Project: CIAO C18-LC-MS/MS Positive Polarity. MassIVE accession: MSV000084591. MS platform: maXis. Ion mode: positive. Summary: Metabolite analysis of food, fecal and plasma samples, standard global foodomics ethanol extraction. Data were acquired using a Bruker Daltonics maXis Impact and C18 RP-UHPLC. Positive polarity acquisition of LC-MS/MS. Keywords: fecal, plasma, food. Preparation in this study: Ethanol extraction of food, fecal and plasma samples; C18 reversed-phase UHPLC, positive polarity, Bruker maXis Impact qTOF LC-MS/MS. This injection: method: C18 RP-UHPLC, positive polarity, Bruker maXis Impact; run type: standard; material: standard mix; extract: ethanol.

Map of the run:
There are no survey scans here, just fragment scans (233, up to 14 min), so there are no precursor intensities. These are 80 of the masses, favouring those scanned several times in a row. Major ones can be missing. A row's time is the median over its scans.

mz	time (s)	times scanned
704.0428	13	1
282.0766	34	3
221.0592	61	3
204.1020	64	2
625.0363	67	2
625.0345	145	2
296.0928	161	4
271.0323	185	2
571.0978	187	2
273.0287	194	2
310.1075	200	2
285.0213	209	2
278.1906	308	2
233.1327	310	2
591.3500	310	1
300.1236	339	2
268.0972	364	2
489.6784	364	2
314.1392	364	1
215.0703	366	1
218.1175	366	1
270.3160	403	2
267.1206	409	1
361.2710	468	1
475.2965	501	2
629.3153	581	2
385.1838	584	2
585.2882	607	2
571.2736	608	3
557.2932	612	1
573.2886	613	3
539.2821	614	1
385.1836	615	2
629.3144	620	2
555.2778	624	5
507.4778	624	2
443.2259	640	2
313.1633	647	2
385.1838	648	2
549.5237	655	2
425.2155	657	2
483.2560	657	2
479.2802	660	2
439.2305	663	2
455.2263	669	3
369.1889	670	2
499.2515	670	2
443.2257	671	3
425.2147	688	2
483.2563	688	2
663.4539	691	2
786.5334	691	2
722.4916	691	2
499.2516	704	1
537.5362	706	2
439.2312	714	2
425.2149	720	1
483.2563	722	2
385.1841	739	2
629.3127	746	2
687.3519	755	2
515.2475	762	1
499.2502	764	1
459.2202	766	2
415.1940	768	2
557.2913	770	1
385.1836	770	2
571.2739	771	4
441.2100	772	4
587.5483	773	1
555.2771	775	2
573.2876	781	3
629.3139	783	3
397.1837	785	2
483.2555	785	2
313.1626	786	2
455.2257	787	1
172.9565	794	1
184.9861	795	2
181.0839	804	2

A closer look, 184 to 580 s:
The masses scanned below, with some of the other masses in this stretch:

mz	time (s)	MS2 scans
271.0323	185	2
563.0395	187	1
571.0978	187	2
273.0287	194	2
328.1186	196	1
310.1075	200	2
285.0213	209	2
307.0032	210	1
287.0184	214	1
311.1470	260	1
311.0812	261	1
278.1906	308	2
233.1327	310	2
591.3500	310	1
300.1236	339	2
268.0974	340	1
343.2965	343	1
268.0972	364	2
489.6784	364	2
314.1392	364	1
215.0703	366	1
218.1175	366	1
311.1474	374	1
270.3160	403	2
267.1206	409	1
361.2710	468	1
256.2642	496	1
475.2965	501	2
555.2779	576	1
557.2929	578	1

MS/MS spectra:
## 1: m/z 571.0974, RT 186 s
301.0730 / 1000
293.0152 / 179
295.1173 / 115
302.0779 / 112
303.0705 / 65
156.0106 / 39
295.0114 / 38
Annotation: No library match. Ranked ion formulas (unconfirmed): C25H25NaO12P+, score 0.24.

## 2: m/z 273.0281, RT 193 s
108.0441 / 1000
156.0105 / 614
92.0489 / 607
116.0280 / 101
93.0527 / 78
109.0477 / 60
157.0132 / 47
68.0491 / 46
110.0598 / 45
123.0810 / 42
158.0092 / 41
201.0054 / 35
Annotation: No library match. Ranked ion formulas (unconfirmed): C8H9N4O5S+, score 0.38. By mass alone: 92.0489 C6H6N+.

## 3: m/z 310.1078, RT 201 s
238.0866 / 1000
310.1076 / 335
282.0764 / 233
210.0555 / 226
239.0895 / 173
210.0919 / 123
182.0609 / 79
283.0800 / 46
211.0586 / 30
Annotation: Best ion formula, uncertain: C18H16NO4+.
Peak assignments:
m/z 182.0609 C12H8NO+
m/z 210.0555 C13H8NO2+
m/z 210.0919 C14H12NO+
m/z 238.0866 C15H12NO2+
m/z 282.0764 C16H12NO4+
m/z 310.1076 precursor

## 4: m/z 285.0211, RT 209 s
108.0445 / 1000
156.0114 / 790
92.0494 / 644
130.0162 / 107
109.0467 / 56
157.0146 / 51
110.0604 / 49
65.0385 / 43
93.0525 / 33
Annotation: Level 2: Sulfachloropyridazine | C10H9ClN4O2S | [M+H]+ | Nc1ccc(S(=O)(=O)Nc2ccc(Cl)nn2)cc1. Belongs to Benzenoids / Benzene and substituted derivatives.
Peak assignments:
m/z 65.0385 C5H5+
m/z 92.0494 C6H6N+ from *c1ccc(N)cc1
m/z 108.0445 C6H6NO+
m/z 110.0604 C6H8NO+
m/z 130.0162 C4H5ClN3+ from *Nc1ccc(Cl)nn1
m/z 156.0114 C6H6NO2S+ from *S(=O)(=O)c1ccc(N)cc1

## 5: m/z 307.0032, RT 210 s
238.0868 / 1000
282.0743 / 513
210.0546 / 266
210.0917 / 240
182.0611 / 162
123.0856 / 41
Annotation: Comes out with scan 4, and together they fit one molecule, C10H9ClN4O2S, as [M+H]+ there and [M+Na]+ here. So this ion is probably C10H9ClN4NaO2S+.

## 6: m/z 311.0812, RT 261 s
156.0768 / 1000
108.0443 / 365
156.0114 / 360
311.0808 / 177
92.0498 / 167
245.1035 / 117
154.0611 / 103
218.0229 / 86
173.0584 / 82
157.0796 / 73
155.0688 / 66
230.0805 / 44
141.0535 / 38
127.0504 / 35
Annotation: [M+H]+ of C12H14N4O4S, probably Sulfadimethoxine, COc1cc(NS(=O)(=O)c2ccc(N)cc2)nc(OC)n1. Likely class: Benzene and substituted derivatives.
Peak assignments:
m/z 92.0498 C6H6N+ from *c1ccc(N)cc1
m/z 108.0443 C6H6NO+
m/z 154.0611 C6H8N3O2+ from *Nc1cc(OC)nc(OC)n1
m/z 156.0114 C6H6NO2S+ from *S(=O)(=O)c1ccc(N)cc1
m/z 156.0768 C6H10N3O2+ from *Nc1cc(OC)nc(OC)n1
m/z 218.0229 C6H8N3O4S+ from *S(=O)(=O)Nc1cc(OC)nc(OC)n1
m/z 245.1035 C12H13N4O2+
m/z 311.0808 precursor
Ranked candidates for C12H14N4O4S [M+H]+:
Sulfadimethoxine, COc1cc(NS(=O)(=O)c2ccc(N)cc2)nc(OC)n1 79%
sulphamoprine, COc1cc(OC)nc(NS(=O)(=O)c2ccc(N)cc2)n1 9%
Sulfadoxine, COc1ncnc(NS(=O)(=O)c2ccc(N)cc2)c1OC 5%
none of these 7%

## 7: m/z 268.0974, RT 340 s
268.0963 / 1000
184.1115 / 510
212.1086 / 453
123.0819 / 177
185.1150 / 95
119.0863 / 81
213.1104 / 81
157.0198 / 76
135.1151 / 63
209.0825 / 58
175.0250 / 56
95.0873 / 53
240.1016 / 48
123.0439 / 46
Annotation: Best ion formula, uncertain: C16H14NO3+. A better scan would help confirm this.

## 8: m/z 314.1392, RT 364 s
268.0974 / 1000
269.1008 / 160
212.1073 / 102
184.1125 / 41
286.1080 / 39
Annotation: [M+H]+ of C18H19NO4, probably Coumarin 314, CCOC(=O)c1cc2cc3c4c(c2oc1=O)CCCN4CCC3. Likely class: Coumarins and derivatives.
Peak assignments:
m/z 184.1125 C13H14N+
m/z 212.1073 C14H14NO+
m/z 268.0974 C16H14NO3+
Ranked candidates for C18H19NO4 [M+H]+:
Coumarin 314, CCOC(=O)c1cc2cc3c4c(c2oc1=O)CCCN4CCC3 89%
none of these 11%

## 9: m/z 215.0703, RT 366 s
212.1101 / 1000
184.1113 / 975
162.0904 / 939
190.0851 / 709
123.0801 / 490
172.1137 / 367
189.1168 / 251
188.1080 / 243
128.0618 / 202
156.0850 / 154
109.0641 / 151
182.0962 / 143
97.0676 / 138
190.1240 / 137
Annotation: Likely calcium adduct ion: CaC8H14N3Na+.

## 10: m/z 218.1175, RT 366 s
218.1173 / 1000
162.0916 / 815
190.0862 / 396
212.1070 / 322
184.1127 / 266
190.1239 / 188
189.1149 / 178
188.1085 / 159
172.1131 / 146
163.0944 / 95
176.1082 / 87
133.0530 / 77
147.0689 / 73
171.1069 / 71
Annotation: Tentatively O=Cc1cc2c3c(c1O)CCCN3CCC2 (C13H15NO2, [M+H]+).
Peak assignments:
m/z 162.0916 C10H12NO+
m/z 172.1131 C12H14N+
m/z 189.1149 C12H15NO+•
m/z 190.0862 C11H12NO2+
m/z 190.1239 C12H16NO+
m/z 218.1173 precursor
Ranked candidates for C13H15NO2 [M+H]+:
O=Cc1cc2c3c(c1O)CCCN3CCC2 55%
O=CC1(O)CCN2CCCc3cccc1c32 5%
O=CC1CCN2CCCc3c(O)ccc1c32 4%
none of these 36%

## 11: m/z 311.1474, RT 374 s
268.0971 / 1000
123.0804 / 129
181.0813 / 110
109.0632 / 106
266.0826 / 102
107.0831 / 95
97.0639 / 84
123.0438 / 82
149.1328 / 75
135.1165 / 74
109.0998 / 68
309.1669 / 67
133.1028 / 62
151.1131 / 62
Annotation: Best ion formula, uncertain: C14H24NaO6+. The call may need more than this one scan. Much of the strong signal is not assigned to this ion.

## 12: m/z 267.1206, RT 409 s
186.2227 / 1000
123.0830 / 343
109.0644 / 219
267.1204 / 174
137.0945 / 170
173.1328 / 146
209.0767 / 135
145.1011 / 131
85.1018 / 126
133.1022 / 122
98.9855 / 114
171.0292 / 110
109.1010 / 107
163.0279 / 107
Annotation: Best ion formula, uncertain: C12H20NaO5+. The call may need more than this one scan. Much of the strong signal is not assigned to this ion.

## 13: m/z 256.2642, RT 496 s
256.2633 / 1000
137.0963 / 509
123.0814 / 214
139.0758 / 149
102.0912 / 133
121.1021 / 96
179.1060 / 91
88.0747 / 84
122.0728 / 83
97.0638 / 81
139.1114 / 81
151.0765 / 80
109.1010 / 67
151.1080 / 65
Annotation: Composition C16H34NO+; not identified further.

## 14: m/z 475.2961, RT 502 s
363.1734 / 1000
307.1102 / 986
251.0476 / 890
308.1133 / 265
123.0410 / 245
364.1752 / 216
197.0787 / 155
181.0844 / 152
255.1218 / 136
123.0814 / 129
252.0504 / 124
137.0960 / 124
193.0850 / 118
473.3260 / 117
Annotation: Best ion formula, uncertain: C28H44O4P+. A better scan would help confirm this.
Peak assignments:
m/z 307.1102 C16H20O4P+
m/z 363.1734 C20H28O4P+
Ranked candidates for C28H43O4P [M+H]+:
CC(C)(C)CC(C)(C)c1ccc(OP(=O)(O)Oc2ccc(C(C)(C)CC(C)(C)C)cc2)cc1 18%
bis(4-tert-butylphenyl) 2-ethylhexyl phosphate, CCCCC(CC)COP(=O)(Oc1ccc(C(C)(C)C)cc1)Oc1ccc(C(C)(C)C)cc1 16%
bis(2,4-ditert-butylphenyl) hydrogen phosphate, CC(C)(C)c1ccc(OP(=O)(O)Oc2ccc(C(C)(C)C)cc2C(C)(C)C)c(C(C)(C)C)c1 6%
bis(4-octylphenyl) hydrogen phosphate, CCCCCCCCc1ccc(OP(=O)(O)Oc2ccc(CCCCCCCC)cc2)cc1 3%
CC(C)(C)CC(C)(C)c1ccccc1OP(=O)(O)Oc1ccccc1C(C)(C)CC(C)(C)C 3%
none of these 54%

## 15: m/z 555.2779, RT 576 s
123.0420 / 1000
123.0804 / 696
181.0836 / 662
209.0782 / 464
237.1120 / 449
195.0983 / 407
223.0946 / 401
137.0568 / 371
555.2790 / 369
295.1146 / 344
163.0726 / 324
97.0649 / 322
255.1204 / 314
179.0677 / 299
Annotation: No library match. No formula scored well.

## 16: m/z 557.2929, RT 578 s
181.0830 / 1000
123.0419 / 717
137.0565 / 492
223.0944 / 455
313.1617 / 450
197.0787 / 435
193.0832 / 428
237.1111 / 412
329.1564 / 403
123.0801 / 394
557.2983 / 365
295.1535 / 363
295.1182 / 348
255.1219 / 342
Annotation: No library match. No formula scored well.

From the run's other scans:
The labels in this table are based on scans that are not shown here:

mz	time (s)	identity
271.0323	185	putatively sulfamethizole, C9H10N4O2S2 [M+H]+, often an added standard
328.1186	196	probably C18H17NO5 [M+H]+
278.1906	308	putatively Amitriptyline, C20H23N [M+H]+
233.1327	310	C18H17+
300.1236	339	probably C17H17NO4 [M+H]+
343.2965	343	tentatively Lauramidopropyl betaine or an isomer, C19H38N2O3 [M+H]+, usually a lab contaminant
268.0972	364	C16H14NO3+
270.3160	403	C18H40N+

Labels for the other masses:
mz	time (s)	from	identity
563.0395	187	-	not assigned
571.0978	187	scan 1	not assigned
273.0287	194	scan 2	not assigned
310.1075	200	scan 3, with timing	probably [M+H-H2O]+ of the molecule that gives 328.1186 (C18H17NO5)
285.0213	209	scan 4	putatively Sulfachloropyridazine, C10H9ClN4O2S [M+H]+, often an added standard
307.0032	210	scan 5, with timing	probably [M+Na]+ of the molecule that gives 285.0213 (putatively Sulfachloropyridazine), often an added standard
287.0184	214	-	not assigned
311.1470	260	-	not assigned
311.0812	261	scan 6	likely Sulfadimethoxine, C12H14N4O4S [M+H]+, often an added standard
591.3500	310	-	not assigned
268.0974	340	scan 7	tentatively C16H14NO3+
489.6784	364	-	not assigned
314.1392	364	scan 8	likely Coumarin 314, C18H19NO4 [M+H]+, usually a lab contaminant
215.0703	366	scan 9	probably a calcium adduct ion
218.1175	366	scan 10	tentatively O=Cc1cc2c3c(c1O)CCCN3CCC2, C13H15NO2 [M+H]+
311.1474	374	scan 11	tentatively C14H24NaO6+ (the spectrum may be mixed)
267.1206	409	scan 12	tentatively C12H20NaO5+ (the spectrum may be mixed)
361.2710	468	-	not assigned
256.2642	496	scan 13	probably C16H34NO+
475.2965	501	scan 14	tentatively C28H44O4P+
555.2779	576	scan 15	not assigned
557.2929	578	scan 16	not assigned

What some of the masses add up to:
- At 196 s, 2 masses probably come from one molecule, C18H17NO5: 328.1186 [M+H]+ and 310.1075 [M+H-H2O]+.
- At 209 s, 2 masses probably come from one molecule, putatively Sulfachloropyridazine (C10H9ClN4O2S), often an added standard: 285.0213 [M+H]+ and 307.0032 [M+Na]+.